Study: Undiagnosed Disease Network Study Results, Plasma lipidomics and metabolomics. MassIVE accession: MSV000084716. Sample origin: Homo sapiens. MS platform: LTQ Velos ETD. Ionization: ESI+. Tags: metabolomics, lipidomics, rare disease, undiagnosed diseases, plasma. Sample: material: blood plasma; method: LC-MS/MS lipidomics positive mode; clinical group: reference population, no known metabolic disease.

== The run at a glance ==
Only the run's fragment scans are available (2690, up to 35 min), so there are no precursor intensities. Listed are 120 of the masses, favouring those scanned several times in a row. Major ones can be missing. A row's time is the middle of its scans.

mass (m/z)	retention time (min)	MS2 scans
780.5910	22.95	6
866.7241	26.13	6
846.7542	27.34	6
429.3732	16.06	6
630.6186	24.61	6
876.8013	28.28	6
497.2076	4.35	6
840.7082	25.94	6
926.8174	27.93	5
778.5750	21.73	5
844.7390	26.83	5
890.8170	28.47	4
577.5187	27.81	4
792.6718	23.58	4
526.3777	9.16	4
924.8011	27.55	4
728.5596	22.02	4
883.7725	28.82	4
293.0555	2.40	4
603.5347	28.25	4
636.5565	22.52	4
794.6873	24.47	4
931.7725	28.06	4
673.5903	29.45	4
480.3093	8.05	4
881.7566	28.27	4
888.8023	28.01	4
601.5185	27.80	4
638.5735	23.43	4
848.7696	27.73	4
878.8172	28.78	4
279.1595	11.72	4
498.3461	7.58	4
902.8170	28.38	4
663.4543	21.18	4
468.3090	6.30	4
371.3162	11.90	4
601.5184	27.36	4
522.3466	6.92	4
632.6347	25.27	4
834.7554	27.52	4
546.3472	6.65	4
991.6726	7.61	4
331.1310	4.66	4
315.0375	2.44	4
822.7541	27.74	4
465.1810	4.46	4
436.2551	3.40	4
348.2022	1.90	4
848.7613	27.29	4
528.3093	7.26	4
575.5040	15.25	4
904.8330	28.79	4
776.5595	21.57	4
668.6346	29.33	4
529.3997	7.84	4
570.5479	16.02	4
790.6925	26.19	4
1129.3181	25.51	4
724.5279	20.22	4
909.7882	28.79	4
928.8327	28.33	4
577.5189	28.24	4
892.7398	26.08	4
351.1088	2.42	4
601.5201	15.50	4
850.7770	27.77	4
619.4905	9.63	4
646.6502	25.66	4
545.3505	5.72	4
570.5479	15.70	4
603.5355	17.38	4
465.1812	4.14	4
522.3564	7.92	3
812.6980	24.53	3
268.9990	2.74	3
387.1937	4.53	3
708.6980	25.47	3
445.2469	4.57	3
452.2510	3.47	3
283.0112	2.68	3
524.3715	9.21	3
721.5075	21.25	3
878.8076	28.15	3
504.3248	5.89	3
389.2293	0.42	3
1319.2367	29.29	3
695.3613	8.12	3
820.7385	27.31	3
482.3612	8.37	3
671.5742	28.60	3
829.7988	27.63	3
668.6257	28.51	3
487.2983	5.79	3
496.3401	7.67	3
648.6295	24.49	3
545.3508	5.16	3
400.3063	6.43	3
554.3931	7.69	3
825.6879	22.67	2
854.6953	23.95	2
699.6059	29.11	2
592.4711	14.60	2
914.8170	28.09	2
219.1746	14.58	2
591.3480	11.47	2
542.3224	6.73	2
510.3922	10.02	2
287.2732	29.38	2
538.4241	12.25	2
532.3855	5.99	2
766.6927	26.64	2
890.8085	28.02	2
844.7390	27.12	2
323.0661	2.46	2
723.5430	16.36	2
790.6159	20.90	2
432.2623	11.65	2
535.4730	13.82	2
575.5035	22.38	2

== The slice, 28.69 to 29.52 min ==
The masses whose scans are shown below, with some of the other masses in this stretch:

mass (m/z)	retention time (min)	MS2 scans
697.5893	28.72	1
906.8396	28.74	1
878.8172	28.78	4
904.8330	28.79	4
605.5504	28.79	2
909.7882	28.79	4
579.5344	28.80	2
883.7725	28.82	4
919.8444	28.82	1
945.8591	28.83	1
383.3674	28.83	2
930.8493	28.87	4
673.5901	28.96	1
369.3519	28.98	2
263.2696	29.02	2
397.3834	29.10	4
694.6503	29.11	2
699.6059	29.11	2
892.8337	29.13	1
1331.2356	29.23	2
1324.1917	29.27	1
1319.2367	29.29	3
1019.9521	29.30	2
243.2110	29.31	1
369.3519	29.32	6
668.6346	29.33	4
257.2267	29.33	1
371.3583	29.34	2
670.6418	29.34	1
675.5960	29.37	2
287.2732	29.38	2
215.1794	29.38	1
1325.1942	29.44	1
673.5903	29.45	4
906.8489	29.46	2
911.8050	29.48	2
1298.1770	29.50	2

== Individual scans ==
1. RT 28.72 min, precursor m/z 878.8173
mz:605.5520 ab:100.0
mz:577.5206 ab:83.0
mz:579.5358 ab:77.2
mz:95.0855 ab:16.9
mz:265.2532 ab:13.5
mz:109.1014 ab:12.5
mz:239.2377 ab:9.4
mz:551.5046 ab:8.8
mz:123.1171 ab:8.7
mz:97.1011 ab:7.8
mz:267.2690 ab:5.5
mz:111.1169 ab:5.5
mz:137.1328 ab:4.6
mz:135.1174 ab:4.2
Lipid: TG 52:1 (C55H104O6, [M+NH4]+).
Peak assignments: 95.0855: C7H11+ | 97.1011: C7H13+ | 109.1014: C8H13+ | 111.1169: C8H15+ | 123.1171: C9H15+ | 135.1174: C10H15+ | 137.1328: C10H17+ | 239.2377: C16H31O+ | 265.2532: C18H33O+ | 267.2690: C18H35O+ | 551.5046: C35H67O4+ | 577.5206: C37H69O4+ | 579.5358: C37H71O4+ | 605.5520: C39H73O4+

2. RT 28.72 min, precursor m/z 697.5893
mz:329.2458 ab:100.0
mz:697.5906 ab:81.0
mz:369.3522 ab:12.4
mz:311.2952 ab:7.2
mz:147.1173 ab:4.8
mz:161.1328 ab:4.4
Likely formula C47H78O2 ([M+Na]+, ion C47H78NaO2+). Confidence 0.95. Likely class: Steroids and steroid derivatives.
Peak assignments: 147.1173: C11H15+ | 161.1328: C12H17+ | 311.2952: C20H39O2+ | 329.2458: C20H34NaO2+ | 369.3522: C27H45+ | 697.5906: precursor

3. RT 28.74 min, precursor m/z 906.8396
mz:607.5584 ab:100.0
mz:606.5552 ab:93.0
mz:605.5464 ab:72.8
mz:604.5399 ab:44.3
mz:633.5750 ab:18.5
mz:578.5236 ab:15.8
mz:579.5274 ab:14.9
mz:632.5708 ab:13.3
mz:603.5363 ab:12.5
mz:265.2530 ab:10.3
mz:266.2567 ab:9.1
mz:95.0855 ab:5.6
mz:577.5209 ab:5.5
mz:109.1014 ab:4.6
Tentative composition C57H110NO6+. What was isolated is the M+2 isotope of that ion.

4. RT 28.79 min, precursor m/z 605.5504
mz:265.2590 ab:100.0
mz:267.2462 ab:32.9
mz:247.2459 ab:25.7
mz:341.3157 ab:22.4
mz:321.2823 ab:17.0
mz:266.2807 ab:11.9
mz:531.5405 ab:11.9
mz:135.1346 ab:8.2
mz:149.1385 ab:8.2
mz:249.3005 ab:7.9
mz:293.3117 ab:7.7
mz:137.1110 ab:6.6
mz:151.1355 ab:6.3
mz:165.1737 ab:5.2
Tentative composition C39H73O4+.

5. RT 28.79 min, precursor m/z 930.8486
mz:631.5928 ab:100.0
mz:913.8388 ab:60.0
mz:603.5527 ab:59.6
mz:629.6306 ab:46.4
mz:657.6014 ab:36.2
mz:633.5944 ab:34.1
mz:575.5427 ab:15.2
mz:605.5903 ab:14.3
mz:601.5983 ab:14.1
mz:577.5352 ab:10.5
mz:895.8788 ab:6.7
Tentative composition C59H112NO6+. A better scan would help confirm this.

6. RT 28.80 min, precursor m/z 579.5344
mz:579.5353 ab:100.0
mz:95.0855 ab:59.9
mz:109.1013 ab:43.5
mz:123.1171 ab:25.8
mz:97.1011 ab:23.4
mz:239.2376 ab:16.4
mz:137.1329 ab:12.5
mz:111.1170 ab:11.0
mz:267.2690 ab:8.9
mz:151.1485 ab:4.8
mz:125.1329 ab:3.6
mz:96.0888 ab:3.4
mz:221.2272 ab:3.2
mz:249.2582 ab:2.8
Tentative composition C37H71O4+.
Peak assignments: 95.0855: C7H11+ | 97.1011: C7H13+ | 109.1013: C8H13+ | 111.1170: C8H15+ | 123.1171: C9H15+ | 125.1329: C9H17+ | 137.1329: C10H17+ | 151.1485: C11H19+ | 221.2272: C16H29+ | 239.2376: C16H31O+ | 249.2582: C18H33+ | 267.2690: C18H35O+ | 579.5353: precursor

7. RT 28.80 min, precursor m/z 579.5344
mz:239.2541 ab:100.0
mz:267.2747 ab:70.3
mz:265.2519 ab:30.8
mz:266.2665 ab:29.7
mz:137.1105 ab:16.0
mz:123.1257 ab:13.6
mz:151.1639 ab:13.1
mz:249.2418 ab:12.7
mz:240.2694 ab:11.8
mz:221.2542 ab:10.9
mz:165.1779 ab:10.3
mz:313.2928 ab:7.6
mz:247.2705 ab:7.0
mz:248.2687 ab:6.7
Ion formula C37H71O4+; adduct and structure open. A better scan would help confirm this.

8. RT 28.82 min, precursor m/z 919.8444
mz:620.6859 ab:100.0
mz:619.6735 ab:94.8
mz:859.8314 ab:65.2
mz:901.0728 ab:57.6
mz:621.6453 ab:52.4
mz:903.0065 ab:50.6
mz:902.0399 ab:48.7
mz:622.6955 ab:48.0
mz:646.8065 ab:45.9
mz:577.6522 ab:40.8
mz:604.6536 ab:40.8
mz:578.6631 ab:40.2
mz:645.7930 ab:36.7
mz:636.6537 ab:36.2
Ion formula C57H111N2O6+; adduct and structure open. Another ion of the same compound would help confirm this.

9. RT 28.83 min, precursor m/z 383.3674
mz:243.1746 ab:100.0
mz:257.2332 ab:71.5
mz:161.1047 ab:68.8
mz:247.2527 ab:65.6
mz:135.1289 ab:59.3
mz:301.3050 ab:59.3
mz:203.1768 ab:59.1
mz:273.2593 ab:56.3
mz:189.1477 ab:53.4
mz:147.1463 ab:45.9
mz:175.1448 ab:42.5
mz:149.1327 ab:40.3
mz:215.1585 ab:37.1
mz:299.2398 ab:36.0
Ion formula C28H47+; adduct and structure open. A better scan would help confirm this. Some main peaks are unassigned, so the spectrum may be mixed.

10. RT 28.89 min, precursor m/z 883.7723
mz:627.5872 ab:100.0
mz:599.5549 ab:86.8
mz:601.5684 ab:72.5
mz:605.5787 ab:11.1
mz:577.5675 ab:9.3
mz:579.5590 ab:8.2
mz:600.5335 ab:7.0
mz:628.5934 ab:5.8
Appears at about the same time as scan 1, and together they fit one molecule, C55H104O6, as [M+NH4]+ there and [M+Na]+ here. So this ion is probably C55H104NaO6+.

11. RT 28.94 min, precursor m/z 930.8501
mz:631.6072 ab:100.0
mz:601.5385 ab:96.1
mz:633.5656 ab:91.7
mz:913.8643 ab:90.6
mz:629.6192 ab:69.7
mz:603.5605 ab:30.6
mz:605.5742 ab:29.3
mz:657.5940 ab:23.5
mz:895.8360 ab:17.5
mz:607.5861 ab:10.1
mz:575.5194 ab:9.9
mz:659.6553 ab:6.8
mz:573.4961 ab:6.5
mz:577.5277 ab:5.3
Tentative composition C59H112NO6+.

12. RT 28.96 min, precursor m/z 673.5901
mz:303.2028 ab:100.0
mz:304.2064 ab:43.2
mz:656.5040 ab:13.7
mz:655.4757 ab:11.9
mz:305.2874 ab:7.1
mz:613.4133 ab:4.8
Ion formula C45H78NaO2+; adduct and structure open. A better scan would help confirm this.

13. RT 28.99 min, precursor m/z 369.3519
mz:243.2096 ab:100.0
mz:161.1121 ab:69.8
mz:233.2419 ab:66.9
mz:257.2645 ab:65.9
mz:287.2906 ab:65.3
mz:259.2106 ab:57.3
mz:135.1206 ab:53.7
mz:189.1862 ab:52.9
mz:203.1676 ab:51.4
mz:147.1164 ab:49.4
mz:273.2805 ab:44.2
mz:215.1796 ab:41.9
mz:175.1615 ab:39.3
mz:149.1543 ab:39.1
Tentative composition C27H45+. A better scan would help confirm this. Some main peaks are unassigned, so the spectrum may be mixed.

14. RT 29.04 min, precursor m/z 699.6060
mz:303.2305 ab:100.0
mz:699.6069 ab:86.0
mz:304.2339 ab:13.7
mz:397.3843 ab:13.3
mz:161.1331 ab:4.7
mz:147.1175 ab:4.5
Likely SE 29:1/18:2, CCCCCC=CCC=CCCCCCCCC(=O)OC1CCC2(C)C(=CCC3C2CCC2(C)C(C(C)CCC(CC)C(C)C)CCC32)C1 or a close isomer (C47H80O2, [M+Na]+). Confidence 0.78. Likely class: Steroids and steroid derivatives.
Peak assignments: 147.1175: C11H15+ | 161.1331: C12H17+ | 303.2305: C18H32NaO2+ | 397.3843: C29H49+ | 699.6069: precursor

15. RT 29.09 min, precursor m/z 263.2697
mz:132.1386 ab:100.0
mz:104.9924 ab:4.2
Tentative composition C14H35N2O2+. Confidence 0.74.
Peak assignments: 132.1386: C7H18NO+

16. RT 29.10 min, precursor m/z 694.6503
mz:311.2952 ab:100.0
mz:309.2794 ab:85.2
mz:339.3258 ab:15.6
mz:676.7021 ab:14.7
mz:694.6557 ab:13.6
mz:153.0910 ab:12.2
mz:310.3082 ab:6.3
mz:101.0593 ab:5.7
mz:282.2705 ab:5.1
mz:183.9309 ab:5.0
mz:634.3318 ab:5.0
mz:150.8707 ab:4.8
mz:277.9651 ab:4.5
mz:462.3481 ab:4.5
Appears at about the same time as scan 14, and the two masses fit one molecule, C47H80O2, as [M+Na]+ there and [M+NH4]+ here. That would make the ion C47H84NO2+.
Peak assignments: 101.0593: C5H9O2+ | 153.0910: C9H13O2+ | 309.2794: C20H37O2+ | 311.2952: C20H39O2+ | 339.3258: C22H43O2+ | 694.6557: precursor

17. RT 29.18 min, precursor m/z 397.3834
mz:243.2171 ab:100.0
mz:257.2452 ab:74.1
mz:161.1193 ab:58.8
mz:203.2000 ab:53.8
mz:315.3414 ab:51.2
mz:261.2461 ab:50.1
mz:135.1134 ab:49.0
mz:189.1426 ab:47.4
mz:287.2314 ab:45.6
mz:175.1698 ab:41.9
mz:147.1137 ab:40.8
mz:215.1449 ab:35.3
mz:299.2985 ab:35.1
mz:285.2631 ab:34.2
Tentative composition C29H49+. A better scan would help confirm this. Some main peaks are unassigned, so the spectrum may be mixed.

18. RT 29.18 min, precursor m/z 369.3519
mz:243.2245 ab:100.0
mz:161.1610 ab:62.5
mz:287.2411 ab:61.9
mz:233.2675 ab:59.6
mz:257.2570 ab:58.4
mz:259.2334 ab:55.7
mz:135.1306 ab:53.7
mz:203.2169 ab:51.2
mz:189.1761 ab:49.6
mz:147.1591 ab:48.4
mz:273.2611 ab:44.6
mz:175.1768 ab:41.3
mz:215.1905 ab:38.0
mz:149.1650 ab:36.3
Ion formula C27H45+; adduct and structure open. A better scan would help confirm this. Some main peaks are unassigned, so the spectrum may be mixed.

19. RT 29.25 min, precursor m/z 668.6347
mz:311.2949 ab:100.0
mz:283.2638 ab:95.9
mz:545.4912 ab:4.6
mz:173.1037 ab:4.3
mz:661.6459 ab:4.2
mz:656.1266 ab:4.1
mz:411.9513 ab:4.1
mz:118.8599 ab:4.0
[M+NH4]+ of CE 18:1, C45H78O2. A better scan would help confirm this. Confidence 0.93.
Peak assignments: 283.2638: C18H35O2+ | 311.2949: C20H39O2+

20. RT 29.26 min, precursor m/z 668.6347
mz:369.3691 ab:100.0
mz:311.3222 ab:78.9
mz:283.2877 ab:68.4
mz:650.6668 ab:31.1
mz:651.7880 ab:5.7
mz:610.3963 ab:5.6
Tentative composition C45H82NO2+. A better scan would help confirm this.

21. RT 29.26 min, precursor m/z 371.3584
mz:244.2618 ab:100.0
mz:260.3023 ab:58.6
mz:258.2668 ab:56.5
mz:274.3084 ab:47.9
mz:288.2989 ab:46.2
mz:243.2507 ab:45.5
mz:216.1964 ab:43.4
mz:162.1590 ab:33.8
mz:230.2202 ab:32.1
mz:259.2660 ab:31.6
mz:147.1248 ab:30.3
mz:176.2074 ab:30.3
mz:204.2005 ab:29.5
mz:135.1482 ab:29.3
Low-mass fragments fit 147.1248 C5H15N4O+.

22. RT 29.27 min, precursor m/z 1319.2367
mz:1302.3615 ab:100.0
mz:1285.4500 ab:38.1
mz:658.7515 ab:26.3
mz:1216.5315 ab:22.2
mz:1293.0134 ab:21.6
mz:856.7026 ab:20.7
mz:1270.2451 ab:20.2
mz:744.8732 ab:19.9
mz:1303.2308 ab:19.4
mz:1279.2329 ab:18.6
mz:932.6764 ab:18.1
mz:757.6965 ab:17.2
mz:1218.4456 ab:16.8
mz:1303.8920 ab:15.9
Tentative composition C90H160NO4+. Another ion of the same compound would help confirm this.

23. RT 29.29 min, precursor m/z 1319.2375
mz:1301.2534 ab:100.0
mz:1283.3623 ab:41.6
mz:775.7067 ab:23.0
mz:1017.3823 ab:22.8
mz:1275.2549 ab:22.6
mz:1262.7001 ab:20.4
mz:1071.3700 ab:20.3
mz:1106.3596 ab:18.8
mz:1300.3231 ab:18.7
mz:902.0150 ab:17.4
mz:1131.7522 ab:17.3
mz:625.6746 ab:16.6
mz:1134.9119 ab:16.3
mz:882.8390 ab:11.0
Tentative composition C90H160NO4+. Another ion of the same compound would help confirm this.

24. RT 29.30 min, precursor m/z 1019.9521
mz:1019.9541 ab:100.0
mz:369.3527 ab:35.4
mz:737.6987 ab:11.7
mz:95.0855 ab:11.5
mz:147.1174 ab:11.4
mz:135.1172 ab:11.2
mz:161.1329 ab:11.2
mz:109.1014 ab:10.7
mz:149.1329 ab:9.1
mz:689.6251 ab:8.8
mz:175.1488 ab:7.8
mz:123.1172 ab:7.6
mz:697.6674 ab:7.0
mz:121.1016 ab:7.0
[M+H]+ of C72H122O2; a weak lead is CC(C)CCCC(C)C1CCC2C3CC=C4CC(CCCCCCCCC=CCCCCCCCC(=O)OC5CCC6(C)C(=CCC7C6CCC6(C)C(C(C)CCCC(C)C)CCC76)C5)CCC4(C)C3CCC12C or something close to it. Confidence 0.50. Likely class: Steroids and steroid derivatives.
Peak assignments: 95.0855: C7H11+ | 109.1014: C8H13+ | 121.1016: C9H13+ | 123.1172: C9H15+ | 135.1172: C10H15+ | 147.1174: C11H15+ | 149.1329: C11H17+ | 161.1329: C12H17+ | 175.1488: C13H19+ | 369.3527: C27H45+ | 689.6251: C48H81O2+ | 697.6674: C51H85+ | 737.6987: C54H89+ | 1019.9541: precursor
Chance of each structure for C72H122O2 [M+H]+: CC(C)CCCC(C)C1CCC2C3CC=C4CC(CCCCCCCCC=CCCCCCCCC(=O)OC5CCC6(C)C(=CCC7C6CCC6(C)C(C(C)CCCC(C)C)CCC76)C5)CCC4(C)C3CCC12C: 0.40 | something else: 0.60

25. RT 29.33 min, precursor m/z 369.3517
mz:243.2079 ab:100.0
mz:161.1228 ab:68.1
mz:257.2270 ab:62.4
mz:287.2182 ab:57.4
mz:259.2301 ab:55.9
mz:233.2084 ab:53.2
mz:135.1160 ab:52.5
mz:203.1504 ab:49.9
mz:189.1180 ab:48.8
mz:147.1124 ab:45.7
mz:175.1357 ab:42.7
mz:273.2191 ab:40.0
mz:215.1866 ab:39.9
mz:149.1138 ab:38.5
Tentative composition C27H45+. A better scan would help confirm this. Some main peaks are unassigned, so the spectrum may be mixed.

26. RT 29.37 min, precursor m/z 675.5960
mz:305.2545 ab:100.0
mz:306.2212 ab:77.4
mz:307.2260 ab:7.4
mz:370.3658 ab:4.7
Tentative composition C45H78NaO2+. What was isolated is the M+2 isotope of that ion.

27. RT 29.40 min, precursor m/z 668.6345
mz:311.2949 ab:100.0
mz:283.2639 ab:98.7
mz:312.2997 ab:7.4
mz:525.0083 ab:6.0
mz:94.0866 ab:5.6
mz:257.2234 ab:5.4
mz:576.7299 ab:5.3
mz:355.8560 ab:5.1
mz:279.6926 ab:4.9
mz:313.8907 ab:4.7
Tentative composition C45H82NO2+. Confidence 0.59.
Peak assignments: 283.2639: C18H35O2+ | 311.2949: C20H39O2+
Chance of each structure for C45H78O2 [M+NH4]+: CCCCCC=CCC=CCCCCCCCC(=O)OC1CCC2(C)C(CCC3C2CCC2(C)C(C(C)CCCC(C)C)CCC32)C1: 0.28 | CCCCCCC=CCCCCCCCC(=O)OC1CCC2(C)C(=CCC3C2CCC2(C)C(C(C)CCC(CC)C(C)C)CCC32)C1: 0.11 | CCCCCCCCCCCCCCCCC(=O)OC1CCC2(C)C(=CCC3C2CCC2(C)C(C(C)C=CC(C)C(C)C)CCC32)C1: 0.06 | something else: 0.55

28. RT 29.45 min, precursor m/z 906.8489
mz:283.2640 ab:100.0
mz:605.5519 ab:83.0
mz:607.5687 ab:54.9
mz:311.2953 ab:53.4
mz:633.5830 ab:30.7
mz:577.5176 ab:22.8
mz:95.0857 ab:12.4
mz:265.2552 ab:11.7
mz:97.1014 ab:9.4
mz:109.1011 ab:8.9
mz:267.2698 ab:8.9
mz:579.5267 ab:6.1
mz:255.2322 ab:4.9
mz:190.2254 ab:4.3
Level 3: TG 54:1 | C57H108O6 | [M+NH4]+.
Peak assignments: 95.0857: C7H11+ | 97.1014: C7H13+ | 109.1011: C8H13+ | 255.2322: C16H31O2+ | 267.2698: C18H35O+ | 283.2640: C18H35O2+ | 311.2953: C20H39O2+ | 577.5176: C37H69O4+ | 605.5519: C39H73O4+ | 607.5687: C39H75O4+ | 633.5830: C41H77O4+

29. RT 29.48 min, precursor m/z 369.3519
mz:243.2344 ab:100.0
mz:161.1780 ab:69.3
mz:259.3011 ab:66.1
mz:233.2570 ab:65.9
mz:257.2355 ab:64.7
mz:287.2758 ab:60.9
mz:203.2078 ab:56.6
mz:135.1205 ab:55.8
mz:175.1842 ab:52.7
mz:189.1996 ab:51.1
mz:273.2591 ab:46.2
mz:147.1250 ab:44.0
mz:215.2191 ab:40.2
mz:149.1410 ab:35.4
Tentative composition C27H45+. A better scan would help confirm this. Some main peaks are unassigned, so the spectrum may be mixed.

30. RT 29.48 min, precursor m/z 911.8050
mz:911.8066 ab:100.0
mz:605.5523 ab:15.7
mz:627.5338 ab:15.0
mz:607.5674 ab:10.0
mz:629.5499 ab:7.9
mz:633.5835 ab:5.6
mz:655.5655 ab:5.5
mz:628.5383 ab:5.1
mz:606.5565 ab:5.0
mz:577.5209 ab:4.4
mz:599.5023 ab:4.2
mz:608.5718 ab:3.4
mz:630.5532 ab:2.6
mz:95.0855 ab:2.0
Comes out with scan 28, and together they fit one molecule, C57H108O6, as [M+NH4]+ there and [M+Na]+ here. So this ion is probably C57H108NaO6+.
Peak assignments: 95.0855: C7H11+ | 577.5209: C37H69O4+ | 599.5023: C37H68NaO4+ | 605.5523: C39H73O4+ | 627.5338: C39H72NaO4+ | 633.5835: C41H77O4+ | 655.5655: C41H76NaO4+ | 911.8066: precursor

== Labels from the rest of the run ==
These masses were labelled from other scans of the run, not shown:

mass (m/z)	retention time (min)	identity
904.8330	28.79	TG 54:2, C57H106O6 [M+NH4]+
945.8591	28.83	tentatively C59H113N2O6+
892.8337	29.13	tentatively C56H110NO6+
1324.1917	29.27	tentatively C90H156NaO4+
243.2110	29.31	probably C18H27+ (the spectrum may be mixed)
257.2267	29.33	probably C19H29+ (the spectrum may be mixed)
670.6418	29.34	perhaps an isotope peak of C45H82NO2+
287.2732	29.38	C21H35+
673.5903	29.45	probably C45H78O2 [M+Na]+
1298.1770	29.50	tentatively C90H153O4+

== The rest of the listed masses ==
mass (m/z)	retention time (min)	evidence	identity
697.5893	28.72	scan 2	probably C47H78O2 [M+Na]+
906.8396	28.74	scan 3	perhaps an isotope peak of C57H110NO6+
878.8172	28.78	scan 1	TG 52:1, C55H104O6 [M+NH4]+
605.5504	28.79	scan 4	tentatively C39H73O4+
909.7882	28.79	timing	probably [M+Na]+ of the molecule that gives 904.8330 (TG 54:2)
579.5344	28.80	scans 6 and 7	tentatively C37H71O4+
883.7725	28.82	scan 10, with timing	probably [M+Na]+ of the molecule that gives 878.8172 (TG 52:1)
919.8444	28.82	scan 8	probably C57H111N2O6+
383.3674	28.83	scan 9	probably C28H47+ (the spectrum may be mixed)
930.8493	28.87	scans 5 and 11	tentatively C59H112NO6+
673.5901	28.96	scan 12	probably C45H78NaO2+
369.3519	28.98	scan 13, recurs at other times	tentatively C27H45+ (the spectrum may be mixed) (perhaps background, or a peak's tail)
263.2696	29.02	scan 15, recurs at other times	tentatively C14H35N2O2+ (perhaps background, or a peak's tail)
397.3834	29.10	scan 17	tentatively C29H49+ (the spectrum may be mixed)
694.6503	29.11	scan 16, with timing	probably [M+NH4]+ of the molecule that gives 699.6059 (likely SE 29:1/18:2 or an isomer)
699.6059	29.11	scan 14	likely SE 29:1/18:2 or an isomer, C47H80O2 [M+Na]+
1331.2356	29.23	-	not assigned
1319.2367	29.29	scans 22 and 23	tentatively C90H160NO4+
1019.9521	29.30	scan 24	tentatively CC(C)CCCC(C)C1CCC2C3CC=C4CC(CCCCCCCCC=CCCCCCCCC(=O)OC5CCC6(C)C(=CCC7C6CCC6(C)C(C(C)CCCC(C)C)CCC76)C5)CCC4(C)C3CCC12C or an isomer, C72H122O2 [M+H]+
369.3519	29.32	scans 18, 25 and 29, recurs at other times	probably C27H45+ (the spectrum may be mixed) (perhaps background, or a peak's tail)
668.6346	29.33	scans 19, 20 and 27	likely CE 18:1, C45H78O2 [M+NH4]+
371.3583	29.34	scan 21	not assigned
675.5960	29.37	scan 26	perhaps an isotope peak of C45H78NaO2+
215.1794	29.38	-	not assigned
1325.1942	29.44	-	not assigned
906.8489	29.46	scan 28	TG 54:1, C57H108O6 [M+NH4]+
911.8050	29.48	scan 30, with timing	probably [M+Na]+ of the molecule that gives 906.8489 (TG 54:1)

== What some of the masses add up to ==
- At 28.78 min, 2 masses probably come from one molecule, TG 52:1 (C55H104O6): 878.8172 [M+NH4]+ and 883.7725 [M+Na]+.
- At 28.79 min, 2 masses probably come from one molecule, TG 54:2 (C57H106O6): 904.8330 [M+NH4]+ and 909.7882 [M+Na]+.
- At 29.11 min, 2 masses probably come from one molecule, likely SE 29:1/18:2 or an isomer (C47H80O2): 699.6059 [M+Na]+ and 694.6503 [M+NH4]+.
- At 29.46 min, 2 masses probably come from one molecule, TG 54:1 (C57H108O6): 906.8489 [M+NH4]+ and 911.8050 [M+Na]+.